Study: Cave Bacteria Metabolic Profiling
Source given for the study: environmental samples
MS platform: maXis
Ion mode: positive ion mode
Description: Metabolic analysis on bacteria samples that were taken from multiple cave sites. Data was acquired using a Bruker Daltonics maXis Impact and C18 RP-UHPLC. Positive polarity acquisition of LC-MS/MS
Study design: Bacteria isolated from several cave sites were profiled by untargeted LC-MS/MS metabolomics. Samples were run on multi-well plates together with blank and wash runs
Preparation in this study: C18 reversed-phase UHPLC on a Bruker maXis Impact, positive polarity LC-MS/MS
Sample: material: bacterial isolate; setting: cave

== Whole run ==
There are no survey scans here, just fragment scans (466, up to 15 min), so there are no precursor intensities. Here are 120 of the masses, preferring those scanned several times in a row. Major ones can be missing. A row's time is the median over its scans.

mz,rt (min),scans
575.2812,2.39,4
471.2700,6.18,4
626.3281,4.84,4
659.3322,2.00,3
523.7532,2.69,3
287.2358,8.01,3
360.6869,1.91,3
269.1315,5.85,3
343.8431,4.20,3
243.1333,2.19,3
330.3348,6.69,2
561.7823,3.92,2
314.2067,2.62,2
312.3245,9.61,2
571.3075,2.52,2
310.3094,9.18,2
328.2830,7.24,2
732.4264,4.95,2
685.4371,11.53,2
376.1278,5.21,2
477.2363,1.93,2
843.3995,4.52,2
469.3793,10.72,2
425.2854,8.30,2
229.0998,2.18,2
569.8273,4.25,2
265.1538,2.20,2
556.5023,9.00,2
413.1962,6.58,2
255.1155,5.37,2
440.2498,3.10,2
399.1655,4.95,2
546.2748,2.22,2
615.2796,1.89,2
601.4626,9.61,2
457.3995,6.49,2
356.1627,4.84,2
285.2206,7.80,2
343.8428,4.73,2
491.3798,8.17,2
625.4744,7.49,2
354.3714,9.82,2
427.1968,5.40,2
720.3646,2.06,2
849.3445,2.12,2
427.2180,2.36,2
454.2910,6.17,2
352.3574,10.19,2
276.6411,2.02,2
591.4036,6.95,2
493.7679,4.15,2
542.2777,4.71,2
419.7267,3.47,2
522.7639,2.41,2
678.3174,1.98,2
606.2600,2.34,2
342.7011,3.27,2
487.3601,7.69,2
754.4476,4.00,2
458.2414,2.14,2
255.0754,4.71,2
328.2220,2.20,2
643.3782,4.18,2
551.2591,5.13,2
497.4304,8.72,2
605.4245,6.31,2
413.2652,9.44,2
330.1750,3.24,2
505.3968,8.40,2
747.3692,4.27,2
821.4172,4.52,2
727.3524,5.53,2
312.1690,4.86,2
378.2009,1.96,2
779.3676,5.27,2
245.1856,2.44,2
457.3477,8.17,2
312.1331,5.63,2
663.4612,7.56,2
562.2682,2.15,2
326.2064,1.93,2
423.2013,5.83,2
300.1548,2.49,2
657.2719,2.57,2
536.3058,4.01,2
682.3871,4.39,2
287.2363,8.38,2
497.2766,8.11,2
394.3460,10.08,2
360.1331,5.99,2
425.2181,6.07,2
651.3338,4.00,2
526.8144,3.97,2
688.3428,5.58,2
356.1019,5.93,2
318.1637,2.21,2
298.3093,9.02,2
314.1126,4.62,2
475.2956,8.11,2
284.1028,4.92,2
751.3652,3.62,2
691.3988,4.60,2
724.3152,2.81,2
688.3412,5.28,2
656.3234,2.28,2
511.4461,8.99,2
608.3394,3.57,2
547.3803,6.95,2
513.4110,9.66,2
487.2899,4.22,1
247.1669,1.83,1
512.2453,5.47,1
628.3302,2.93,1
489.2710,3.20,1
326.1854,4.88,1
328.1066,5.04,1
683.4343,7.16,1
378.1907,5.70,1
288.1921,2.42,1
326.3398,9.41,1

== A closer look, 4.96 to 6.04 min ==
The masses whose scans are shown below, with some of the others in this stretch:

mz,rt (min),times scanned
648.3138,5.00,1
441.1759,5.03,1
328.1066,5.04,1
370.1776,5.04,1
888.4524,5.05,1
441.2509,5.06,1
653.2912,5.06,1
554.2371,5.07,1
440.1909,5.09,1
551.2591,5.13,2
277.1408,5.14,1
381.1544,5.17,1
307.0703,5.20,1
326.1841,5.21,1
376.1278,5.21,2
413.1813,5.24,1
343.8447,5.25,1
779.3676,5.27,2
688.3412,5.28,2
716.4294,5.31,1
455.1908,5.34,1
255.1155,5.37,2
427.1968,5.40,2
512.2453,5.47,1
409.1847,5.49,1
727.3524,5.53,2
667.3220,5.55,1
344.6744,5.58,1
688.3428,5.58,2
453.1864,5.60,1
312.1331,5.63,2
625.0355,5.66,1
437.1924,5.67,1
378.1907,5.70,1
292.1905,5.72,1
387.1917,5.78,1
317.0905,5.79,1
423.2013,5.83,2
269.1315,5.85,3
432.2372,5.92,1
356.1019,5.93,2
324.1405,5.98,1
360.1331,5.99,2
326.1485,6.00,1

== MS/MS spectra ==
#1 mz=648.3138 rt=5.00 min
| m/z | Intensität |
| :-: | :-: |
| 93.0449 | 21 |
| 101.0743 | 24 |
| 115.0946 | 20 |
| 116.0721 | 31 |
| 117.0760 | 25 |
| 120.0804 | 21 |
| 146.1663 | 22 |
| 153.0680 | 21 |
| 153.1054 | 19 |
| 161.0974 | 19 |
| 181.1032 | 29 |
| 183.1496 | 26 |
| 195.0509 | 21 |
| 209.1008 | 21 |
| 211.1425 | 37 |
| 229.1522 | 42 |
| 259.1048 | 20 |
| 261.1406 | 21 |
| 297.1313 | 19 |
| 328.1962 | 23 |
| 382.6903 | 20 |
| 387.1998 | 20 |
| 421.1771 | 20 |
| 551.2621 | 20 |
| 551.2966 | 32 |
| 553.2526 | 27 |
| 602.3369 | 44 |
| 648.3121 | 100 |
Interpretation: Ion C31H43N7NaO7+, likely [M+Na]+ of C31H43N7O7; structure open. Another ion of the same compound would help confirm this.
Assigned peaks: 93.0449: C5H5N2+; 116.0721: C5H10NO2+; 120.0804: C8H10N+; 146.1663: C7H20N3+; 161.0974: C11H13O+; 183.1496: C10H19N2O+; 648.3121: precursor

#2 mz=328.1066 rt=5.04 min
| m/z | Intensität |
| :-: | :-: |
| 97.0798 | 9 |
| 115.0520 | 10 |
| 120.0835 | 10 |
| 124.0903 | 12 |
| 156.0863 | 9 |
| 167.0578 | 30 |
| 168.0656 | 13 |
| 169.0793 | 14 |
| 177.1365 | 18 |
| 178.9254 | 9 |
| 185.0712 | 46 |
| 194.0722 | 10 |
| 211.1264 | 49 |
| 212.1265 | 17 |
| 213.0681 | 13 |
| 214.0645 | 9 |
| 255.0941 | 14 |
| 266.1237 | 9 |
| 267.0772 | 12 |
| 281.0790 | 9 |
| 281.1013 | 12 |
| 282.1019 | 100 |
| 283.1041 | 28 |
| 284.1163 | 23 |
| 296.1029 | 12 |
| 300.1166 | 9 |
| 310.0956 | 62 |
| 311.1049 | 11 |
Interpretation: Tentative composition C20H14N3O2+. Class: Indoles and derivatives.
Assigned peaks: 185.0712: C11H9N2O+; 194.0722: C12H8N3+; 255.0941: C18H11N2+; 282.1019: C19H12N3+; 284.1163: C19H14N3+; 300.1166: C19H14N3O+; 310.0956: C20H12N3O+
Ranked candidates for C20H13N3O2 [M+H]+: Bisindolylmaleimide, O=C1N=C(O)C(c2c[nH]c3ccccc23)=C1c1c[nH]c2ccccc12 (0.46); none of these (0.54)

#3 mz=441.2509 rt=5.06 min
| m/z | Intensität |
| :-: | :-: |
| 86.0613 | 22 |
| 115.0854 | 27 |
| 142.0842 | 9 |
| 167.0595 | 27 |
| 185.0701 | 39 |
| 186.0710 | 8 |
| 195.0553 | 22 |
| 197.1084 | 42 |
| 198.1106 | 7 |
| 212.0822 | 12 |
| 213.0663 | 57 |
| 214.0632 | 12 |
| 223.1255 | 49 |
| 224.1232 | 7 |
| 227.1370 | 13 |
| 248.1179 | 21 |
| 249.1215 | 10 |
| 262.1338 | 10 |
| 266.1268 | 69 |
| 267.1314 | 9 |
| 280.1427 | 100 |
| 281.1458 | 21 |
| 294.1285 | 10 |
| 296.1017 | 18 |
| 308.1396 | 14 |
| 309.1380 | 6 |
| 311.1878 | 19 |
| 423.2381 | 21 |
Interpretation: Losses from the precursor: H2O to 423.2381. Low-mass fragments fit 115.0854 C5H11N2O+, 86.0613 C4H8NO+. Candidate ion formulas, none certain: C24H33N4O4+ 0.20. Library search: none.

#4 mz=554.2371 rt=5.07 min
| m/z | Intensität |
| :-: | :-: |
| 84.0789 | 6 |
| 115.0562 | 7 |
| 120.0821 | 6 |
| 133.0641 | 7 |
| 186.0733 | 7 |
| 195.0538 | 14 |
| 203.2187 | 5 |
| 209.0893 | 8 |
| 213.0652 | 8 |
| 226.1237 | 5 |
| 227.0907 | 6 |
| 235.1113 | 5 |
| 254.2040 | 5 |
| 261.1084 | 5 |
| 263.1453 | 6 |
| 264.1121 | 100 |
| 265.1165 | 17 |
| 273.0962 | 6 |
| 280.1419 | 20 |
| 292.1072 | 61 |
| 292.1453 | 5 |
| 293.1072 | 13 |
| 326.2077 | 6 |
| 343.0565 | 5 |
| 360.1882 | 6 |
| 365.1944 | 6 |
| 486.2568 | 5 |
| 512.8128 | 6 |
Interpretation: Candidate ion formulas, none certain: C30H36NO9+ 0.21. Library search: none.

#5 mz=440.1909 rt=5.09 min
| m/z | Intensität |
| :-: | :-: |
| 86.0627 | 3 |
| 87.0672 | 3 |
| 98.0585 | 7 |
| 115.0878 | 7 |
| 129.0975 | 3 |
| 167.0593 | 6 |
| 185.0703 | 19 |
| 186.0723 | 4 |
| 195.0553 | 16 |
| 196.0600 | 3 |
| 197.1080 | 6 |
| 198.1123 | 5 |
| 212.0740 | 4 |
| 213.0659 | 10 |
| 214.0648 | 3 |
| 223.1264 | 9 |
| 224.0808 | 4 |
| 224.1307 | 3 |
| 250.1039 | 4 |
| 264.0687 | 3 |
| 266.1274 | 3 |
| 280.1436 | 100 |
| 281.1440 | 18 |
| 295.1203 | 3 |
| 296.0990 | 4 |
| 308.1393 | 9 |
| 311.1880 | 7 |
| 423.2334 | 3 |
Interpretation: Ion C22H26N5O5+, likely [M+H]+ of C22H25N5O5; structure open.
Assigned peaks: 115.0878: C5H11N2O+; 167.0593: C11H7N2+; 185.0703: C11H9N2O+; 195.0553: C12H7N2O+; 197.1080: C13H13N2+; 198.1123: C10H16NO3+; 213.0659: C12H9N2O2+; 224.0808: C13H10N3O+; 308.1393: C18H18N3O2+; 311.1880: C18H23N4O+
Ranked candidates for C22H25N5O5 [M+H]+: CC(C)CC(NC(=O)c1cc2c(cn1)[nH]c1ccccc12)C(=O)NC(CC(N)=O)C(=O)O (in silico) (0.18); none of these (0.82)

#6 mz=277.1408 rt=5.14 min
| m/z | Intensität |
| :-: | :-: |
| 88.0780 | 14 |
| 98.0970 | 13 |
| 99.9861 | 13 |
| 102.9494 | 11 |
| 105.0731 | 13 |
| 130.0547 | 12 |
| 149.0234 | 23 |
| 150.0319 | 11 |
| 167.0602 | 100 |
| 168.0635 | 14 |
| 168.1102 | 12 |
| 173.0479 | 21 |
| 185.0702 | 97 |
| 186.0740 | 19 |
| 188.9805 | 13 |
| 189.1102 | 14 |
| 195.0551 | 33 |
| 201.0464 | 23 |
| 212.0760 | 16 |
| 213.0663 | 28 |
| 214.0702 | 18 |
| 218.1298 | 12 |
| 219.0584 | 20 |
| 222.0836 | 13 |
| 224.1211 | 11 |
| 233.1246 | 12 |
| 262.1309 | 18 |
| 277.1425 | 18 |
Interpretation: Tentative composition C14H22NaO4+. Another ion of the same compound would help confirm this. Much of the strong signal is not assigned to this ion.

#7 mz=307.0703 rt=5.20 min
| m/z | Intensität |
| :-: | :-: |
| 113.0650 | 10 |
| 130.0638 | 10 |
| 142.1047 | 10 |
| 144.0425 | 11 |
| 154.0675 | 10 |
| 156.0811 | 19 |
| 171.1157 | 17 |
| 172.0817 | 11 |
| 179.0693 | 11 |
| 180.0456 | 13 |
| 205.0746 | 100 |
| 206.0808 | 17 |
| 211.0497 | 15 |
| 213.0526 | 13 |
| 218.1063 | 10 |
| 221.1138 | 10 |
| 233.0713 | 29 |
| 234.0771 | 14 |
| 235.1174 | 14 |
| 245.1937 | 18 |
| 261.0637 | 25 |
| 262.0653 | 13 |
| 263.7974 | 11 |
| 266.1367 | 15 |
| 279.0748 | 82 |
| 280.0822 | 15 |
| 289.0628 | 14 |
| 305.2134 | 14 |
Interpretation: Tentative composition C17H11N2O4+.
Assigned peaks: 205.0746: C14H9N2+; 211.0497: C12H7N2O2+; 213.0526: C13H9O3+; 233.0713: C15H9N2O+; 261.0637: C16H9N2O2+; 279.0748: C16H11N2O3+; 289.0628: C17H9N2O3+
Ranked candidates for C17H10N2O4 [M+H]+: 2,3-bis(furan-2-yl)quinoxaline-6-carboxylic acid, O=C(O)c1ccc2nc(-c3ccco3)c(-c3ccco3)nc2c1 (0.38); none of these (0.62)

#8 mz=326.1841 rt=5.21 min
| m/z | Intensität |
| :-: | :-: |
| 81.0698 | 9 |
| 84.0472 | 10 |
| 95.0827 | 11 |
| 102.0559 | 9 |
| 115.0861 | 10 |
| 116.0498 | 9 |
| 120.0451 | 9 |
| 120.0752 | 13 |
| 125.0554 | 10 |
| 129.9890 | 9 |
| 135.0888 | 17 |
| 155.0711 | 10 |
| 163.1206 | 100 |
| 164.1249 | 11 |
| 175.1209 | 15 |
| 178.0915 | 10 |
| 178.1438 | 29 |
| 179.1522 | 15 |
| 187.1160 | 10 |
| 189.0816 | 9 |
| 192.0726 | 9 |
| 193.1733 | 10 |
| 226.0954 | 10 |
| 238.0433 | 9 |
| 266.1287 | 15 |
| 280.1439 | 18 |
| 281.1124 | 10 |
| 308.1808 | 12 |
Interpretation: Tentative composition C19H24N3O2+. This spectrum alone may not be enough to confirm it. Much of the strong signal is not assigned to this ion.

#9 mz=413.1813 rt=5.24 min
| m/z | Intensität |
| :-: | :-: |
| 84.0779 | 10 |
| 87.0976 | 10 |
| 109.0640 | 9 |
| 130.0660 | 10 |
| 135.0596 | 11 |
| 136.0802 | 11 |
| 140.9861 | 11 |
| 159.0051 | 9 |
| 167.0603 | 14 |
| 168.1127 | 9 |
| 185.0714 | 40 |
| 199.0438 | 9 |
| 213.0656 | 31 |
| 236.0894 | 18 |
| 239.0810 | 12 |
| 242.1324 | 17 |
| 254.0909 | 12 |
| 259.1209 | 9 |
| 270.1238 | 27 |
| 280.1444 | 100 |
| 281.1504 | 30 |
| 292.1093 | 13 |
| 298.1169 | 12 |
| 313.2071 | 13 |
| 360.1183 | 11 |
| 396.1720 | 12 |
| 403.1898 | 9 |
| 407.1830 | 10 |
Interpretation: Ion C21H25N4O5+, likely [M+H]+ of C21H24N4O5; structure open. A better scan would help confirm this.
Assigned peaks: 109.0640: C7H9O+; 130.0660: C9H8N+; 159.0051: C4H3N2O5+; 167.0603: C11H7N2+; 168.1127: C8H14N3O+; 185.0714: C11H9N2O+; 213.0656: C12H9N2O2+; 236.0894: C12H14NO4+; 239.0810: C14H11N2O2+; 254.0909: C14H12N3O2+; 270.1238: C15H16N3O2+; 280.1444: C17H18N3O+; 292.1093: C17H14N3O2+; 298.1169: C16H16N3O3+

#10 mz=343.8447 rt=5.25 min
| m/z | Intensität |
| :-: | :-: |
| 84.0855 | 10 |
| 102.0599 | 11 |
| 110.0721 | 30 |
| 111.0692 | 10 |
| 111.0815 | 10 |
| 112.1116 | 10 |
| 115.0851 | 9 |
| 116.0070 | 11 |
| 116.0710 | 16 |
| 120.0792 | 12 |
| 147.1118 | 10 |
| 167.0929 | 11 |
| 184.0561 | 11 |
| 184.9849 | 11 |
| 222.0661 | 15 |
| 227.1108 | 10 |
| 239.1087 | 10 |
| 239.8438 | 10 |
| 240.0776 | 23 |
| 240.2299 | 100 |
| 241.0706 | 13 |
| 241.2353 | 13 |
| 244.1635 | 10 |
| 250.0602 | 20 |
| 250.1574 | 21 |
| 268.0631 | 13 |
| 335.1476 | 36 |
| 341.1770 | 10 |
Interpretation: Low-mass fragments fit 116.0710 C5H10NO2+, 115.0851 C5H11N2O+, 112.1116 C7H14N+. Formula: undetermined. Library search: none.

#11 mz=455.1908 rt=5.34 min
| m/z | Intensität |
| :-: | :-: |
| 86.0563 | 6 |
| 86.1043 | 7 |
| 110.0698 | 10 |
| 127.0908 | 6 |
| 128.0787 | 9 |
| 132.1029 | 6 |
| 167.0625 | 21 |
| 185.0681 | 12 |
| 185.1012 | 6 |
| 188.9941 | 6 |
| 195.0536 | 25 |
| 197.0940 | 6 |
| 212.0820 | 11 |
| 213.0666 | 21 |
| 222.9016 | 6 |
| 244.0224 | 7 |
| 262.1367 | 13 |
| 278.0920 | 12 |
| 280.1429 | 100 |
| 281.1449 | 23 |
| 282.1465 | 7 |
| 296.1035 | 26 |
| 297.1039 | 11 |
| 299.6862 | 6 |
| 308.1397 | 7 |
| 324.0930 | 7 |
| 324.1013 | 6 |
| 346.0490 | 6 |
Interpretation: Tentative composition C23H27N4O6+.
Assigned peaks: 110.0698: C5H8N3+; 132.1029: C6H14NO2+; 167.0625: C11H7N2+; 185.0681: C6H9N4O3+; 212.0820: C12H10N3O+; 213.0666: C12H9N2O2+; 262.1367: C17H16N3+; 278.0920: C16H12N3O2+; 280.1429: C17H18N3O+; 296.1035: C16H14N3O3+; 308.1397: C18H18N3O2+

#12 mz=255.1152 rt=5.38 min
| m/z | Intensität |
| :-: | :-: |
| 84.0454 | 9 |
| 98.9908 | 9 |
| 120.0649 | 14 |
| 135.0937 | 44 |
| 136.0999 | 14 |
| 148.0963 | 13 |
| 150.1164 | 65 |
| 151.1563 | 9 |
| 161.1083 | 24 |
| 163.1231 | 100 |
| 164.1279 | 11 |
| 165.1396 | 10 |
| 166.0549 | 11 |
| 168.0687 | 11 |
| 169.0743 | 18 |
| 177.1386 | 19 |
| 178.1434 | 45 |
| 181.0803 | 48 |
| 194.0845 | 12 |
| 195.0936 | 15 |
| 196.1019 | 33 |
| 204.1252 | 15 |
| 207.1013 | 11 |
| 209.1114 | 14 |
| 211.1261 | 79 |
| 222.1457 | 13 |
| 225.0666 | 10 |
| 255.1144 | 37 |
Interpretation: Ion C12H19N2O2S+, likely [M+H]+ of C12H18N2O2S; structure open.
Assigned peaks: 84.0454: C4H6NO+; 98.9908: C4H3OS+; 161.1083: C10H13N2+; 163.1231: C10H15N2+; 165.1396: C10H17N2+; 169.0743: C11H9N2+; 177.1386: C11H17N2+; 181.0803: C9H13N2S+; 195.0936: C10H15N2S+; 209.1114: C11H17N2S+; 211.1261: C11H19N2S+; 255.1144: precursor

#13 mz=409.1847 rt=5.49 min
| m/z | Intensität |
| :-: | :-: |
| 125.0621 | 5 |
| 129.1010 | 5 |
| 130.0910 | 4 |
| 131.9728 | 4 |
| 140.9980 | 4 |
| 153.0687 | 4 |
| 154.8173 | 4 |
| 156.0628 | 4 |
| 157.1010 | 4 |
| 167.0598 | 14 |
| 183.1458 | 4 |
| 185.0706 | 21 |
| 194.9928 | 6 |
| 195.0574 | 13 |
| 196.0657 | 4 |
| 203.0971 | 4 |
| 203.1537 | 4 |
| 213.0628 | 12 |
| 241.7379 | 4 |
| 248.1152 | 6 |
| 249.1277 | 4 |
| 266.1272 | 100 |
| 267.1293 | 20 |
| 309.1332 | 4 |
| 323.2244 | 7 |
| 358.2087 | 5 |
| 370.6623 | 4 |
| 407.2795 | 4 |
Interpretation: [M+H]+ of C22H24N4O4; a weak lead is CC(C)C(NC(=O)c1cc2c(cn1)[nH]c1ccccc12)C(=O)N1CCCC1C(=O)O or something close to it. A better scan would help confirm this.
Assigned peaks: 129.1010: C6H13N2O+; 157.1010: C12H13+; 167.0598: C11H7N2+; 185.0706: C11H9N2O+; 195.0574: C12H7N2O+; 213.0628: C7H9N4O4+; 249.1277: C18H17O+; 266.1272: C16H16N3O+

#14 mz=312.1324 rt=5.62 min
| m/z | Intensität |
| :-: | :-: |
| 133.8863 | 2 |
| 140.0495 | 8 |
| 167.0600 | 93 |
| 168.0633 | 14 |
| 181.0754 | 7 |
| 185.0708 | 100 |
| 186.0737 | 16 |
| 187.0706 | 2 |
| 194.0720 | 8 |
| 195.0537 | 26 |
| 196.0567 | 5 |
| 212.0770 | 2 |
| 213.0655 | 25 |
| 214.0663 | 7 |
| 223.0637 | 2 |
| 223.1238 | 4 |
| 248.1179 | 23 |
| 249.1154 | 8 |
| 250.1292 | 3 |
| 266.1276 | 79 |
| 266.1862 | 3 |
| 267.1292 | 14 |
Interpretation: [M+H]+ of C17H17N3O3; best candidate, uncertain: CC(C)C(NC(=O)c1cc2c(cn1)[nH]c1ccccc12)C(=O)O.
Assigned peaks: 140.0495: C10H6N+; 167.0600: C11H7N2+; 181.0754: C12H9N2+; 185.0708: C11H9N2O+; 194.0720: C12H8N3+; 195.0537: C12H7N2O+; 213.0655: C12H9N2O2+; 223.1238: C15H15N2+; 248.1179: C16H14N3+; 266.1276: C16H16N3O+
Ranked candidates for C17H17N3O3 [M+H]+: CC(C)C(NC(=O)c1cc2c(cn1)[nH]c1ccccc12)C(=O)O (0.57); CC(C)C(NC(=O)c1nccc2c1[nH]c1ccccc12)C(=O)O (in silico) (0.05); none of these (0.38)

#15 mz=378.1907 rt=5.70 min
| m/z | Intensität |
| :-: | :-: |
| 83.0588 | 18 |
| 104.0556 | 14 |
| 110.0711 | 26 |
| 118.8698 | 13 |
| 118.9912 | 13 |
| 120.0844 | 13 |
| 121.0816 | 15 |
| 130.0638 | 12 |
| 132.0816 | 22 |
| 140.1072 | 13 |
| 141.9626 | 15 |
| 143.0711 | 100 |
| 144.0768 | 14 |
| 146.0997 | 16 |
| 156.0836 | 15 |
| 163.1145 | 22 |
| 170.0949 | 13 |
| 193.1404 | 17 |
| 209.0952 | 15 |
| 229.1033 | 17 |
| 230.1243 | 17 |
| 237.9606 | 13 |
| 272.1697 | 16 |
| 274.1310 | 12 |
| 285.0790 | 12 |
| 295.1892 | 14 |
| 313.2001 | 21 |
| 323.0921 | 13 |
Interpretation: Tentative composition C20H28NO6+. A better scan would help confirm this. Much of the strong signal is not assigned to this ion.

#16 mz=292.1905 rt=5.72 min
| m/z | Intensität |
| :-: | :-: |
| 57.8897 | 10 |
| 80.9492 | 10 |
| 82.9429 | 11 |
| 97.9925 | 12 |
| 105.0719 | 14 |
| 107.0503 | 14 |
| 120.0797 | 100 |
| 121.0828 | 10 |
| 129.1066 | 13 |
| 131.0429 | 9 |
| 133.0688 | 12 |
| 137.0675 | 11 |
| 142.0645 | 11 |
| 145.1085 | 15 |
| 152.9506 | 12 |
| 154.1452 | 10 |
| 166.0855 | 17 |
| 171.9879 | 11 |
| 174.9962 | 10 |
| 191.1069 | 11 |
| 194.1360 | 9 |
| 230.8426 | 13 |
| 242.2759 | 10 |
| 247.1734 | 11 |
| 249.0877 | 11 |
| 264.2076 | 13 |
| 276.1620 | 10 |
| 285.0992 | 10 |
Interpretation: Ion C17H26NO3+, likely [M+H]+ of C17H25NO3; structure open. Much of the strong signal is not assigned to this ion.

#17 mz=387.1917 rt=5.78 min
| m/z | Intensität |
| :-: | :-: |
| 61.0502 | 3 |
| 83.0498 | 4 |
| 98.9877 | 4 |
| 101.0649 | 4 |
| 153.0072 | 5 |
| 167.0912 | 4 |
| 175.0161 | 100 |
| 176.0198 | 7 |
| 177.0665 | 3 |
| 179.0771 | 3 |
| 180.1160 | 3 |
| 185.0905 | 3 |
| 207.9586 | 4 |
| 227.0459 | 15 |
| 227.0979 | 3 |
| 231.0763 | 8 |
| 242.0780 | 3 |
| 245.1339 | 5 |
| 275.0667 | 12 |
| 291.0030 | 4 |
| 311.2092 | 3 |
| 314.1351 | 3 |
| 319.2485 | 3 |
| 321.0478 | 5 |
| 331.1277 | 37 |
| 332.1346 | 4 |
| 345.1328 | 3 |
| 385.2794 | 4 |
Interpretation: Tentative composition C19H32O6P+.
Assigned peaks: 227.0459: C10H12O4P+; 231.0763: C10H16O4P+; 275.0667: C11H16O6P+; 331.1277: C15H24O6P+
Ranked candidates for C19H31O6P [M+H]+: CC(C)(C)c1ccc(OP2(=O)OCC(CO)(CO)CO2)c(C(C)(C)C)c1 (in silico) (0.18); none of these (0.82)

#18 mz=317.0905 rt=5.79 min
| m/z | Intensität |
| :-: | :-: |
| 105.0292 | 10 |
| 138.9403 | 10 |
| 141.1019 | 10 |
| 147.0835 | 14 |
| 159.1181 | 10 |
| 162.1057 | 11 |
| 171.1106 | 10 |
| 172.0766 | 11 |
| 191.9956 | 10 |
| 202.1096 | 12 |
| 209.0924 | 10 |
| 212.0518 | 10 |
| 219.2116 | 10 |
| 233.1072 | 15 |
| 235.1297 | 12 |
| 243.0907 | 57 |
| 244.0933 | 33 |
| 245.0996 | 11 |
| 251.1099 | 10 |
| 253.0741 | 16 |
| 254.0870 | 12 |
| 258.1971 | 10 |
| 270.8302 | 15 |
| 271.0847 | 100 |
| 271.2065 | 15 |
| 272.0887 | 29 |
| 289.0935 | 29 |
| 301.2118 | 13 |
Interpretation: Composition C19H13N2O3+; not identified further. A better scan would help confirm this.

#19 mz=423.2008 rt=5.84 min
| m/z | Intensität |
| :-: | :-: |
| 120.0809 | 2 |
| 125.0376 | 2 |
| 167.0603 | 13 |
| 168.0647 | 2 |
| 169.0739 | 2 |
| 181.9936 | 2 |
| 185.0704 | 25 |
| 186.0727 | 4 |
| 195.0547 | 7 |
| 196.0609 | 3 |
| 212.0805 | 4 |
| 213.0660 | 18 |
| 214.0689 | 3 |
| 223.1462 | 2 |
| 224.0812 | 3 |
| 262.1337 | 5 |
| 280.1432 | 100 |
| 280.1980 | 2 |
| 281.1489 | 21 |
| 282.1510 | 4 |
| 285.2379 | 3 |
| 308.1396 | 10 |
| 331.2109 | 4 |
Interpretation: [M+H]+ of C23H26N4O4; a weak lead is CC(C)CC(NC(=O)c1cc2c(cn1)[nH]c1ccccc12)C(=O)N1CCCC1C(=O)O or something close to it. Class: Carboxylic acids and derivatives.
Assigned peaks: 167.0603: C11H7N2+; 185.0704: C11H9N2O+; 195.0547: C12H7N2O+; 212.0805: C12H10N3O+; 213.0660: C12H9N2O2+; 262.1337: C17H16N3+; 280.1432: C17H18N3O+; 308.1396: C18H18N3O2+

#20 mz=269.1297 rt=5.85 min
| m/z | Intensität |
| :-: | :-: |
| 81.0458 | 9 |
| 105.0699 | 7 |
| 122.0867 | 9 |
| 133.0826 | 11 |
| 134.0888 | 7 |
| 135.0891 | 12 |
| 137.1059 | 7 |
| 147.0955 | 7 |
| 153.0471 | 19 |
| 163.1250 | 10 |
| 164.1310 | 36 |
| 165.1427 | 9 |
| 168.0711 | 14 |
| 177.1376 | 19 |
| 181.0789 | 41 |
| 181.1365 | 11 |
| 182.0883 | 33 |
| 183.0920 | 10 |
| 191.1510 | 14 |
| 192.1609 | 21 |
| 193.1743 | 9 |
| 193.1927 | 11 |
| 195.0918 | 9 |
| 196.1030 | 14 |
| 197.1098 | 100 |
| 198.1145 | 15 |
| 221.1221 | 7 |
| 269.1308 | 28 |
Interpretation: Low-mass fragments fit 81.0458 C4H5N2+. Candidate ion formulas, none certain: C14H22O3P+ 0.24. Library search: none.

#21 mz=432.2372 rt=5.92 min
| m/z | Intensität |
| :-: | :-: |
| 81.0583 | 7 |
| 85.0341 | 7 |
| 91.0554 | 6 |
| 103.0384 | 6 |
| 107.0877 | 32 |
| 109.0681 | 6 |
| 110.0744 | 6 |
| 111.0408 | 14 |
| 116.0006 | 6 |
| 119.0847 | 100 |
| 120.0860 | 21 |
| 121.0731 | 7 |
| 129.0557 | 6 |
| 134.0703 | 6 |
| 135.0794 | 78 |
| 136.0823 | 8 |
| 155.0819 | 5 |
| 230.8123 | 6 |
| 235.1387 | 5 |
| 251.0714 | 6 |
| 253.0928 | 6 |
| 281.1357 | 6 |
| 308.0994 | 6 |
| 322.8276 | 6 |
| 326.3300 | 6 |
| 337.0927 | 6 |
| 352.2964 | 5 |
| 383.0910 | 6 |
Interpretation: Tentative composition C24H34NO6+.
Assigned peaks: 91.0554: C7H7+; 103.0384: C4H7O3+; 119.0847: C9H11+; 129.0557: C6H9O3+; 135.0794: C9H11O+; 281.1357: C15H21O5+

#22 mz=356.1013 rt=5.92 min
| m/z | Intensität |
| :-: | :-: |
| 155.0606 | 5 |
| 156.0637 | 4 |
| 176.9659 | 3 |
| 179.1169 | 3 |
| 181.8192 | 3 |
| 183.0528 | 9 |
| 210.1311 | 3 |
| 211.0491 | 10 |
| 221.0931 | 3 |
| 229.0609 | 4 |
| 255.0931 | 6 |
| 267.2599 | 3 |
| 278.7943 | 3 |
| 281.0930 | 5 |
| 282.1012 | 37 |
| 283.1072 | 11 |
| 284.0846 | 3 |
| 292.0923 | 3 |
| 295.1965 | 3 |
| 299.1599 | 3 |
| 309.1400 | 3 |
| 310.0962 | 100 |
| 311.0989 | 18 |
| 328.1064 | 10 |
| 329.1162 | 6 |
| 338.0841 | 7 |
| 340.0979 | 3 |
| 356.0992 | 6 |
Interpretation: [M+H]+ of C21H13N3O3; a weak lead is Pityriacitrin B, O=C(O)c1cc2c([nH]c3ccccc32)c(C(=O)c2c[nH]c3ccccc23)n1 or something close to it.
Assigned peaks: 155.0606: C10H7N2+; 211.0491: C12H7N2O2+; 255.0931: C18H11N2+; 282.1012: C19H12N3+; 310.0962: C20H12N3O+; 328.1064: C20H14N3O2+; 356.0992: precursor
Ranked candidates for C21H13N3O3 [M+H]+: Pityriacitrin B, O=C(O)c1cc2c([nH]c3ccccc32)c(C(=O)c2c[nH]c3ccccc23)n1 (0.43); O=C(O)c1cc2c([nH]c3ccccc32)c(=O)c(-c2c[nH]c3ccccc23)n1 (0.10); none of these (0.47)

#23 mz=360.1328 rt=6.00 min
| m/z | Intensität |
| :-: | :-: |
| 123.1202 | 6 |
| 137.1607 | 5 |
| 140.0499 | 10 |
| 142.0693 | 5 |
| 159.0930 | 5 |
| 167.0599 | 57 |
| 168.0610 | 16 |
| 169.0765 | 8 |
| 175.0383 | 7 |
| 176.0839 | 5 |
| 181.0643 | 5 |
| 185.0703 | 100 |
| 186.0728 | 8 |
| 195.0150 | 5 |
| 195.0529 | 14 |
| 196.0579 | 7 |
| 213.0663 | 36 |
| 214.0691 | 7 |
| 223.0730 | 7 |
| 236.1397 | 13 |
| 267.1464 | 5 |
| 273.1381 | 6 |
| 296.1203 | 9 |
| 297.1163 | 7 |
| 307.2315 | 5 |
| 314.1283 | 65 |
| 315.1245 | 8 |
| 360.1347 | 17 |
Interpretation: Likely O=C(NC(Cc1ccccc1)C(=O)O)c1nccc2c1[nH]c1ccccc12 (C21H17N3O3, [M+H]+). Class: Carboxylic acids and derivatives.
Assigned peaks: 140.0499: C10H6N+; 159.0930: C10H11N2+; 167.0599: C11H7N2+ (*c1nccc2c1[nH]c1ccccc12); 169.0765: C11H9N2+ (*c1nccc2c1[nH]c1ccccc12); 175.0383: C10H7O3+; 181.0643: C13H9O+; 185.0703: C11H9N2O+; 213.0663: C12H9N2O2+; 273.1381: C19H17N2+; 296.1203: C20H14N3+; 314.1283: C20H16N3O+; 360.1347: precursor
Ranked candidates for C21H17N3O3 [M+H]+: O=C(NC(Cc1ccccc1)C(=O)O)c1nccc2c1[nH]c1ccccc12 (0.71); O=C(NC(Cc1ccccc1)C(=O)O)c1cc2c(cn1)[nH]c1ccccc12 (0.06); none of these (0.23)

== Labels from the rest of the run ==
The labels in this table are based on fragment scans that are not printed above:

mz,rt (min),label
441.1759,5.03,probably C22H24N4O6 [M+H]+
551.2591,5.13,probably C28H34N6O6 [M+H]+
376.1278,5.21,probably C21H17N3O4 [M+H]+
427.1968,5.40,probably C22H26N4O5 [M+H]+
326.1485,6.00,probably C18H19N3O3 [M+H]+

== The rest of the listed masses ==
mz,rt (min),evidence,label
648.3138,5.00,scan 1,probably C31H43N7O7 [M+Na]+
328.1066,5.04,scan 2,tentatively C20H14N3O2+
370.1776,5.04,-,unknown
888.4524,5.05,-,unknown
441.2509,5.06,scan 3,unknown
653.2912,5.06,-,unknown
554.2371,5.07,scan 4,unknown
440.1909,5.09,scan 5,probably C22H25N5O5 [M+H]+
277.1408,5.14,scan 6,tentatively C14H22NaO4+ (the spectrum may be mixed)
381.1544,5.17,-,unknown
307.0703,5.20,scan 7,tentatively C17H11N2O4+
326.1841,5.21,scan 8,tentatively C19H24N3O2+ (the spectrum may be mixed)
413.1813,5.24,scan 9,probably C21H24N4O5 [M+H]+
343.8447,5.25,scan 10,unknown
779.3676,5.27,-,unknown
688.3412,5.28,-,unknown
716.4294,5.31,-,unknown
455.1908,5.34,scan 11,tentatively C23H27N4O6+
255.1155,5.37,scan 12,probably C12H18N2O2S [M+H]+
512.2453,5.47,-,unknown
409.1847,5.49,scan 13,"tentatively CC(C)C(NC(=O)c1cc2c(cn1)[nH]c1ccccc12)C(=O)N1CCCC1C(=O)O or an isomer, C22H24N4O4 [M+H]+"
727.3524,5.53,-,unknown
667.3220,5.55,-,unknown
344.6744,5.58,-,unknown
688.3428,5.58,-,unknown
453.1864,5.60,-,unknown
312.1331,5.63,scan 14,"tentatively CC(C)C(NC(=O)c1cc2c(cn1)[nH]c1ccccc12)C(=O)O, C17H17N3O3 [M+H]+"
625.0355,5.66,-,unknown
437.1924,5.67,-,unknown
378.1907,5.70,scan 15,tentatively C20H28NO6+ (the spectrum may be mixed)
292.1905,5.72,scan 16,probably C17H25NO3 [M+H]+ (the spectrum may be mixed)
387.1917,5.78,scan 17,tentatively C19H32O6P+
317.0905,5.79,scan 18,probably C19H13N2O3+
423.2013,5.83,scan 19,"tentatively CC(C)CC(NC(=O)c1cc2c(cn1)[nH]c1ccccc12)C(=O)N1CCCC1C(=O)O or an isomer, C23H26N4O4 [M+H]+"
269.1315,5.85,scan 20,unknown
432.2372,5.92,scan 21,tentatively C24H34NO6+
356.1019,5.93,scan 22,"tentatively Pityriacitrin B or an isomer, C21H13N3O3 [M+H]+"
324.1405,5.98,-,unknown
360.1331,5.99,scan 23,"likely O=C(NC(Cc1ccccc1)C(=O)O)c1nccc2c1[nH]c1ccccc12, C21H17N3O3 [M+H]+"